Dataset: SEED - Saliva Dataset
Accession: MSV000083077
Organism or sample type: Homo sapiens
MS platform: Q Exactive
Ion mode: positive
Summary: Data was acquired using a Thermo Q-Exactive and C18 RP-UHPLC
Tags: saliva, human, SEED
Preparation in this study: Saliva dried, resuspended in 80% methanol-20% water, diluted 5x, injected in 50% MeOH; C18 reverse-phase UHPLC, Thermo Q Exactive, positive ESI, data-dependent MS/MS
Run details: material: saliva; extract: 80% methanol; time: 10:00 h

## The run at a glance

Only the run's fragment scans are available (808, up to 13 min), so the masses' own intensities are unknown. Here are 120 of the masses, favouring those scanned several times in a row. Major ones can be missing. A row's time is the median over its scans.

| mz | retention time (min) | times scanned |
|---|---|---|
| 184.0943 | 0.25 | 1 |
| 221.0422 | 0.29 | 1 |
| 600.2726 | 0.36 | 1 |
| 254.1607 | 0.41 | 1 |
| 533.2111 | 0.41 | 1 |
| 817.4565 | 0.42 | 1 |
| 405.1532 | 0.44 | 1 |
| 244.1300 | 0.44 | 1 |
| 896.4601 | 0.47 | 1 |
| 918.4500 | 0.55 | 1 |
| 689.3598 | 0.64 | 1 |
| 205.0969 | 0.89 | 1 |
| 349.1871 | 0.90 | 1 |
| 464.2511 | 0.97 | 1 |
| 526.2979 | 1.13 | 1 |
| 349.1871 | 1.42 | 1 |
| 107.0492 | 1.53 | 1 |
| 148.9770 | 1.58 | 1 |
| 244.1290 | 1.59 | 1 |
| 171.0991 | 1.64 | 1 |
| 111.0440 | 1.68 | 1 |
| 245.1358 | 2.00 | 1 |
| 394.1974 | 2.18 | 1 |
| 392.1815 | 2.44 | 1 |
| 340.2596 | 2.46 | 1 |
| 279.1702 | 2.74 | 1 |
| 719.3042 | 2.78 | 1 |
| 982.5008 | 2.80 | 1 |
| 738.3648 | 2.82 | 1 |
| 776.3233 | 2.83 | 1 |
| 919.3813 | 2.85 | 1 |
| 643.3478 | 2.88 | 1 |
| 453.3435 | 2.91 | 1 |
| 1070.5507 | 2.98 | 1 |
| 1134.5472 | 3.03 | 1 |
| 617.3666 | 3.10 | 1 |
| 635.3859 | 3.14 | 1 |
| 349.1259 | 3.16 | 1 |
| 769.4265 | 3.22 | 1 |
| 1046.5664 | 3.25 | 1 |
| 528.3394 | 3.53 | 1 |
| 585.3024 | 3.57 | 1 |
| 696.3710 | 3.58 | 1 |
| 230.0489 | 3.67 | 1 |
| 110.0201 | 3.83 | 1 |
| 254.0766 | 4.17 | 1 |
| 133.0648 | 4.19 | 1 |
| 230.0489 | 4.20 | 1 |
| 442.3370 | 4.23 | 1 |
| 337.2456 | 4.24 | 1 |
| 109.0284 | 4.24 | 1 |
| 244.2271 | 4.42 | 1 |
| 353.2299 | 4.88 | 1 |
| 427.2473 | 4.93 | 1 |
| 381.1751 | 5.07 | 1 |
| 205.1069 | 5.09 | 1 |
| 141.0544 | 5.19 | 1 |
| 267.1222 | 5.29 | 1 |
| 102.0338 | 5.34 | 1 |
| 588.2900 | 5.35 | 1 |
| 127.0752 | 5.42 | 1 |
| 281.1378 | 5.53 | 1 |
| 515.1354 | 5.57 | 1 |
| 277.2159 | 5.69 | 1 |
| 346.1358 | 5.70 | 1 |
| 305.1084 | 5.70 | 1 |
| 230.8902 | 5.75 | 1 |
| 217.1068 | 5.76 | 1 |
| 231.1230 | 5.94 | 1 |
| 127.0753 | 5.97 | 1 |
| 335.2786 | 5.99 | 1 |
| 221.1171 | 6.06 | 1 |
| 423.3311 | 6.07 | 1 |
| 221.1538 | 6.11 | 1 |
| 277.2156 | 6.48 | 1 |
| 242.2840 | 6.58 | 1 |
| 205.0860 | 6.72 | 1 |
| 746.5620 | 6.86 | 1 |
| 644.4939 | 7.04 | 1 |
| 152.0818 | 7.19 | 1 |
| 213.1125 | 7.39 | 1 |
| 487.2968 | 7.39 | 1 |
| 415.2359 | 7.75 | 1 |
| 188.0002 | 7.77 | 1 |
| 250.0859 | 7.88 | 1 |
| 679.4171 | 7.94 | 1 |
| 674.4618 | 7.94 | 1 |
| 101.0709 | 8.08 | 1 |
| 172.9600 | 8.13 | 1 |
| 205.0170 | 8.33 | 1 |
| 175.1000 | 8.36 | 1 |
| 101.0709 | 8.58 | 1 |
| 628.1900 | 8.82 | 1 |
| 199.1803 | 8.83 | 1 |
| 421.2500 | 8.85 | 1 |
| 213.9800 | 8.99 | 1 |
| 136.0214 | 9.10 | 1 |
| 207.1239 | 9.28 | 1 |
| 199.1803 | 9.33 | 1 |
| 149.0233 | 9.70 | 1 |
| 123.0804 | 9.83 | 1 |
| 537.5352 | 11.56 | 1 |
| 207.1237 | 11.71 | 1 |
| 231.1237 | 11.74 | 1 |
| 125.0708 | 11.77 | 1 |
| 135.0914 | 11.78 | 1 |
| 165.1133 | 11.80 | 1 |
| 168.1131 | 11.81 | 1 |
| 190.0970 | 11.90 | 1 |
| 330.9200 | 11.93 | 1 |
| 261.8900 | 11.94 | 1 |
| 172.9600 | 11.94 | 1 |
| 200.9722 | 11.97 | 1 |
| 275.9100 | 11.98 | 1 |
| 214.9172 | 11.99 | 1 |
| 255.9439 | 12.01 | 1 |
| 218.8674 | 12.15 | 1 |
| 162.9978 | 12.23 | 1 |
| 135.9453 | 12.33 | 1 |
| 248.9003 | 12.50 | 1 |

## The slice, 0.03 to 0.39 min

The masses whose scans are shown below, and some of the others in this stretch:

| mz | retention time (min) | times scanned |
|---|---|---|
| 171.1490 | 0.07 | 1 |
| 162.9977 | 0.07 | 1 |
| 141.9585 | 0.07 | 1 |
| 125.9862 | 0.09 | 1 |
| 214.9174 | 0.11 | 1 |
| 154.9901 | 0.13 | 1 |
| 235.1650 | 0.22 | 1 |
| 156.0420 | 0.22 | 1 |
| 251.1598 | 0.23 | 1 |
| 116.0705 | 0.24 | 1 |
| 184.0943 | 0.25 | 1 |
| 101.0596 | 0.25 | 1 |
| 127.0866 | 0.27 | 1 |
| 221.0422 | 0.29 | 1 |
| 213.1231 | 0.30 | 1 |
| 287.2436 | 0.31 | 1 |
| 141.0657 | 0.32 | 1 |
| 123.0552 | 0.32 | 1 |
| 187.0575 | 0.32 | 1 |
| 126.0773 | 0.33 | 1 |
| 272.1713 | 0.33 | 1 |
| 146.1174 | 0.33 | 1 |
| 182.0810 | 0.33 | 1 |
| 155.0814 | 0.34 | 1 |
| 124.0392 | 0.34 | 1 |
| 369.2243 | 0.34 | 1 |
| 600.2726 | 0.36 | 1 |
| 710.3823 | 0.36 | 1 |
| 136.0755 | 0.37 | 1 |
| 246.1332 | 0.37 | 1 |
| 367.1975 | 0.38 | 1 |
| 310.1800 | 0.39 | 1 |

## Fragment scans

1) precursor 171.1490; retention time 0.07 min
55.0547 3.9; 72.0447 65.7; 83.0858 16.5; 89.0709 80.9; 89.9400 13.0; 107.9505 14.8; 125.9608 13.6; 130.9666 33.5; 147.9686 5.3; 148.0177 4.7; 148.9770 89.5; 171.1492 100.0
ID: Best ion formula, uncertain: C9H19N2O+.

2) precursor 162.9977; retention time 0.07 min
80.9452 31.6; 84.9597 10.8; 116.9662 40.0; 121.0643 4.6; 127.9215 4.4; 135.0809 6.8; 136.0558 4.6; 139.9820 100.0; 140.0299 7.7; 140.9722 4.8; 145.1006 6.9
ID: Likely inorganic or metal-containing ion. (p = 0.80)

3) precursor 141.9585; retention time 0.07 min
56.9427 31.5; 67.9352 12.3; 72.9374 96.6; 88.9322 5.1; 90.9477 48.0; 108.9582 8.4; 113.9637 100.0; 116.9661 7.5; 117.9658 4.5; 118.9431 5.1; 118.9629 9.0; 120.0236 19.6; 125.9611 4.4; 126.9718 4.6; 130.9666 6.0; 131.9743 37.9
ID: Likely inorganic or metal-containing ion. (p = 0.80)

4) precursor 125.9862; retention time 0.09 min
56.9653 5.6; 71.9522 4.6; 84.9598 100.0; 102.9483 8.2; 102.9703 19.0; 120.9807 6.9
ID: Likely calcium adduct ion: CaC3H4NO2+. (p = 0.65)

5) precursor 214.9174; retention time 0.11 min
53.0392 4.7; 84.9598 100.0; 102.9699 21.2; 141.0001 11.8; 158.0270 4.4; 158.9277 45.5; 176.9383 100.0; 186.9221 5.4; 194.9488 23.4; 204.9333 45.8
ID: Likely inorganic or metal-containing ion. (p = 0.80)

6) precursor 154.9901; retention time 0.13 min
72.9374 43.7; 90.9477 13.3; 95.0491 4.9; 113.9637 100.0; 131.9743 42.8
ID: Likely inorganic or metal-containing ion. (p = 0.80)

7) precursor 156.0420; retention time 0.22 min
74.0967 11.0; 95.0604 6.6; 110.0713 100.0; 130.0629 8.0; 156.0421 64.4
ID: Likely inorganic or metal-containing ion. This scan alone may not settle the call. (p = 0.78)

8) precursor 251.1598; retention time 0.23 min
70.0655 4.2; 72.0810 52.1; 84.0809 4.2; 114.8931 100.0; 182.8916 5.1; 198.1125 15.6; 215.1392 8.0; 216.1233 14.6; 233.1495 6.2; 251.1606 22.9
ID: C10H23N2O5+; most likely C10H22N2O5 as [M+H]+. No structure assigned.

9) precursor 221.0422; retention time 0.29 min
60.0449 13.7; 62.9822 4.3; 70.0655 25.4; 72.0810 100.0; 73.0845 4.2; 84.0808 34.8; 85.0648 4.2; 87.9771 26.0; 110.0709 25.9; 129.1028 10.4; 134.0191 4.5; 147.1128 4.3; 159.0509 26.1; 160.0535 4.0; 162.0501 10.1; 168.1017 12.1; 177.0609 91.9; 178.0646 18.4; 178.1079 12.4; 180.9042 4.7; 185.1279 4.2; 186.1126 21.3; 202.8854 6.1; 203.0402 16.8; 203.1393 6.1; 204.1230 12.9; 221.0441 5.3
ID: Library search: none. No formula scored well. Fragments with one fitting formula: 110.0709 C5H8N3+, 72.0810 C4H10N+, 70.0655 C4H8N+, 60.0449 C2H6NO+. Often a marker: 110.0709 (histidine immonium), 70.0655 (proline immonium); isomers are possible.

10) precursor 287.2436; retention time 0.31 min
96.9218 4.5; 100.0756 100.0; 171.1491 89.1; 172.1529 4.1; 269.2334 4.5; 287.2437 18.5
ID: [M+H]+ of C14H30N4O2, probably N1,N12-Diacetylspermine, CC(=O)NCCCNCCCCNCCCNC(C)=O. (p = 0.73). Likely class: Carboximidic acids and derivatives.
Peak formulas, by exact mass: 287.2437 = C14H31N4O2+ (precursor) | 269.2334 = C14H29N4O+ (H2O lost) | 171.1491 = C9H19N2O+ (*CCCCNCCCNC(C)=O) | 100.0756 = C5H10NO+ (*CCCNC(C)=O)
Possible structures for C14H30N4O2 [M+H]+ (probability): 0.73 N1,N12-Diacetylspermine, CC(=O)NCCCNCCCCNCCCNC(C)=O | 0.27 something else

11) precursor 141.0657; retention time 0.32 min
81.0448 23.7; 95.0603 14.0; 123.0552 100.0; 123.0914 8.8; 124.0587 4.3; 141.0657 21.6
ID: Tentatively imidazole propionate, O=C(O)CCc1c[nH]cn1 (C6H8N2O2, [M+H]+). (p = 0.53).
Peak formulas, by exact mass: 141.0657 = C6H9N2O2+ (precursor) | 123.0552 = C6H7N2O+ (H2O lost) | 95.0603 = C5H7N2+ (CH2O2 lost) | 81.0448 = C4H5N2+ (C2H4O2 lost)
Possible structures for C6H8N2O2 [M+H]+ (probability): 0.53 imidazole propionate, O=C(O)CCc1c[nH]cn1 | 0.05 2-(1,2-dihydropyrazin-2-yl)acetic acid, O=C(O)CC1C=NC=CN1 | 0.42 something else

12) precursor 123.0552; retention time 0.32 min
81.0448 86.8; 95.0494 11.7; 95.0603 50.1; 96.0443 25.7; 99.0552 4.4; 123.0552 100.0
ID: Elutes with scan 11, and the two masses fit one molecule, C6H8N2O2, as [M+H]+ there and [M+H-H2O]+ here. That would make the ion C6H7N2O+.
Peak formulas, by exact mass: 123.0552 = C6H7N2O+ (precursor) | 96.0443 = C5H6NO+ (HCN lost) | 95.0603 = C5H7N2+ (CO lost) | 81.0448 = C4H5N2+ (C2H2O lost)

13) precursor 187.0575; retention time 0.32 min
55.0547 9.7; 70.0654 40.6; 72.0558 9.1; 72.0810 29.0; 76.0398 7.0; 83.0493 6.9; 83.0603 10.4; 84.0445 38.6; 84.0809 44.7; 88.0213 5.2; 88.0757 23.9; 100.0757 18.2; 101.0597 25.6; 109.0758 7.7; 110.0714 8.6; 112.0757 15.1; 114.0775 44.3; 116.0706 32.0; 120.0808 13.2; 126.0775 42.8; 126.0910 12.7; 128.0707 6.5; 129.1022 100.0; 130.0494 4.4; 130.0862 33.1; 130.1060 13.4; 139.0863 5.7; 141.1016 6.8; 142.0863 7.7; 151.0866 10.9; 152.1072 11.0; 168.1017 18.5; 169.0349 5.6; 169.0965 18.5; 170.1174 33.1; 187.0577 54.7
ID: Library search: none. No formula scored well. Fragments with one fitting formula: 110.0714 C5H8N3+, 101.0597 C5H9O2+, 84.0445 C4H6NO+, 83.0603 C4H7N2+, 72.0558 C2H6N3+, 55.0547 C4H7+. Often a marker: 84.0445 (glutamate or glutamine fragment); isomers are possible.

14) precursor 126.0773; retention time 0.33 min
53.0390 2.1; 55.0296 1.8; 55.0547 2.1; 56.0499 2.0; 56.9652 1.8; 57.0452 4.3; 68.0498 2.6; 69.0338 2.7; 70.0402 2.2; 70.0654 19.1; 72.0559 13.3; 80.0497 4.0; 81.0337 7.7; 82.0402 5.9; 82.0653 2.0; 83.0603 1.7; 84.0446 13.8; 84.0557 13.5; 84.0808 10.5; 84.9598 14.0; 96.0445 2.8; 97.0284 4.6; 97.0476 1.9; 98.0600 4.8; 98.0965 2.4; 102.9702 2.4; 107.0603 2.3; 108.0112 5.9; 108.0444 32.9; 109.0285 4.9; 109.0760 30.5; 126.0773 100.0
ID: C4H8N5+; most likely C4H7N5 as [M+H]+. No structure assigned.

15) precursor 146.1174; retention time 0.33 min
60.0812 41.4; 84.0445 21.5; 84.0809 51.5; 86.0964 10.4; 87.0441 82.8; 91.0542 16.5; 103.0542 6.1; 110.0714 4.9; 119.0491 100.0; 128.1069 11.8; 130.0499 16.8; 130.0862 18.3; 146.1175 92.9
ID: The ion is C7H16NO2+. (p = 1.00).
Peak formulas, by exact mass: 146.1175 = C7H16NO2+ (precursor) | 130.0862 = C6H12NO2+ (CH4 lost) | 128.1069 = C7H14NO+ (H2O lost) | 87.0441 = C4H7O2+ (C3H9N lost) | 86.0964 = C5H12N+ (C2H4O2 lost) | 84.0809 = C5H10N+ (C2H6O2 lost) | 84.0445 = C4H6NO+ | 60.0812 = C3H10N+ (C4H6O2 lost)

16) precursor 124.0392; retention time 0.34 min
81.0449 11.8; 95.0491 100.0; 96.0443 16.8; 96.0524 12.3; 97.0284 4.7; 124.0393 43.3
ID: The ion is C6H6NO2+. Much of the strong signal is not assigned to this ion.

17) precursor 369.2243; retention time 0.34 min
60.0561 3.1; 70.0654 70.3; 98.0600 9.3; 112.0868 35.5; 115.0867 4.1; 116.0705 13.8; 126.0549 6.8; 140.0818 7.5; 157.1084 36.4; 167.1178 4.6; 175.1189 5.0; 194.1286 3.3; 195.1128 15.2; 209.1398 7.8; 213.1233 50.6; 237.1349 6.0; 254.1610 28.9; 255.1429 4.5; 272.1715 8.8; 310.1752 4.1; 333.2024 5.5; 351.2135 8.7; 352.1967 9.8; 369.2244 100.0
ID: [M+H]+ of C16H28N6O4; probably H-arg-pro-pro-oh sulfate salt, NC(N)=NCCCC(N)C(=O)N1CCCC1C(=O)N1CCCC1C(=O)O or a near isomer. (p = 0.76). Likely class: Polypeptides.
Peak formulas, by exact mass: 369.2244 = C16H29N6O4+ (precursor) | 352.1967 = C16H26N5O4+ (NH3 lost) | 351.2135 = C16H27N6O3+ (H2O lost) | 333.2024 = C16H25N6O2+ (2 H2O lost) | 310.1752 = C15H24N3O4+ (CH5N3 lost) | 272.1715 = C11H22N5O3+ (C5H7NO lost) | 254.1610 = C11H20N5O2+ | 237.1349 = C11H17N4O2+ | 213.1233 = C10H17N2O3+ | 209.1398 = C10H17N4O+ | 195.1128 = C10H15N2O2+ | 194.1286 = C10H16N3O+ | 175.1189 = C6H15N4O2+ | 167.1178 = C9H15N2O+ | 157.1084 = C6H13N4O+ | 140.0818 = C6H10N3O+ | 126.0549 = C6H8NO2+ | 116.0705 = C5H10NO2+ | 115.0867 = C5H11N2O+ | 112.0868 = C5H10N3+ | 98.0600 = C5H8NO+ | 70.0654 = C4H8N+

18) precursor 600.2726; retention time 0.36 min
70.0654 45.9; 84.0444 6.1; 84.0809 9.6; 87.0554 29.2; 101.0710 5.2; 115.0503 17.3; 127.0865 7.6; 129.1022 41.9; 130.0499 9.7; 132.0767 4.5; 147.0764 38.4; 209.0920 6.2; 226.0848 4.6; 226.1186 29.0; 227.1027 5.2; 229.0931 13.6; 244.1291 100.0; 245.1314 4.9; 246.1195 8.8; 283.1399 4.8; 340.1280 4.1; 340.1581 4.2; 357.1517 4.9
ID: C23H38N9O10+; most likely C23H37N9O10 as [M+H]+. No structure assigned. (p = 0.89). Likely class: Polypeptides.
Peak formulas, by exact mass: 340.1581 = C9H22N7O7+ | 246.1195 = C8H16N5O4+ | 244.1291 = C10H18N3O4+ | 229.0931 = C8H13N4O4+ | 227.1027 = C10H15N2O4+ | 226.1186 = C10H16N3O3+ | 209.0920 = C10H13N2O3+ | 147.0764 = C5H11N2O3+ | 132.0767 = C4H10N3O2+ | 130.0499 = C5H8NO3+ | 129.1022 = C6H13N2O+ | 127.0865 = C6H11N2O+ | 115.0503 = C4H7N2O2+ | 101.0710 = C4H9N2O+ | 87.0554 = C3H7N2O+ | 84.0809 = C5H10N+ | 84.0444 = C4H6NO+ | 70.0654 = C4H8N+

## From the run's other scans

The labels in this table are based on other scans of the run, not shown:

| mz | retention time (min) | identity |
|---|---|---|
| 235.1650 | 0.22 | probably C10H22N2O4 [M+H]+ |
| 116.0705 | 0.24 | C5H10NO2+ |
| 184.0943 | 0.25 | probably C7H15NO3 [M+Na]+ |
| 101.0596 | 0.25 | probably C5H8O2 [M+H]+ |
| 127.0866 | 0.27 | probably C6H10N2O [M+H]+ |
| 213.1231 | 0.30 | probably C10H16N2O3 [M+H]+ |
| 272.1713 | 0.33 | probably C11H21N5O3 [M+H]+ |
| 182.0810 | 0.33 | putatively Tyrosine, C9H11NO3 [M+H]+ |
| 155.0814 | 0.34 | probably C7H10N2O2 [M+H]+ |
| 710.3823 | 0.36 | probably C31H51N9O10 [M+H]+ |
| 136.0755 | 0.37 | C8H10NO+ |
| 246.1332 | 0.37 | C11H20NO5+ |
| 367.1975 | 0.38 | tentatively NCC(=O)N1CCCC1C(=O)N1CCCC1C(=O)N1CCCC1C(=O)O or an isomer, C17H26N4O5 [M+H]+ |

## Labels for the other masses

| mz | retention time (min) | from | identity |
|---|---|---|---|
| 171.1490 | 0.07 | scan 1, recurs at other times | tentatively C9H19N2O+ (perhaps background, or a peak's tail) |
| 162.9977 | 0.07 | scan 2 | probably an inorganic or metal-containing ion |
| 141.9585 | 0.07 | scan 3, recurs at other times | probably an inorganic or metal-containing ion (perhaps background, or a peak's tail) |
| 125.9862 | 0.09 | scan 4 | probably a calcium adduct ion |
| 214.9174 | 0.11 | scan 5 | probably an inorganic or metal-containing ion |
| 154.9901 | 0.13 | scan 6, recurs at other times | probably an inorganic or metal-containing ion (perhaps background, or a peak's tail) |
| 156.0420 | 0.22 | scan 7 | probably an inorganic or metal-containing ion |
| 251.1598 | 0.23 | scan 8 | probably C10H22N2O5 [M+H]+ |
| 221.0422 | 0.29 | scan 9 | unknown |
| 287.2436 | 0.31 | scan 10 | likely N1,N12-Diacetylspermine, C14H30N4O2 [M+H]+ |
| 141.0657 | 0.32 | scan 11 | tentatively imidazole propionate, C6H8N2O2 [M+H]+ |
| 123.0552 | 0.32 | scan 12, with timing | probably [M+H-H2O]+ of the molecule that gives 141.0657 (tentatively imidazole propionate) |
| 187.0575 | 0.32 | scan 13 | unknown |
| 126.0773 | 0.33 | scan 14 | probably C4H7N5 [M+H]+ |
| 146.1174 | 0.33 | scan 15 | C7H16NO2+ |
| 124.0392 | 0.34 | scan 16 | probably C6H6NO2+ (the spectrum may be mixed) |
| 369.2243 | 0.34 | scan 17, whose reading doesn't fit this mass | unknown |
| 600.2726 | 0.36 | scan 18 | probably C23H37N9O10 [M+H]+ |
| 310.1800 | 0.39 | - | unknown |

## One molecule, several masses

- At 0.32 min, 2 masses probably come from one molecule, tentatively imidazole propionate (C6H8N2O2): 141.0657 [M+H]+ and 123.0552 [M+H-H2O]+.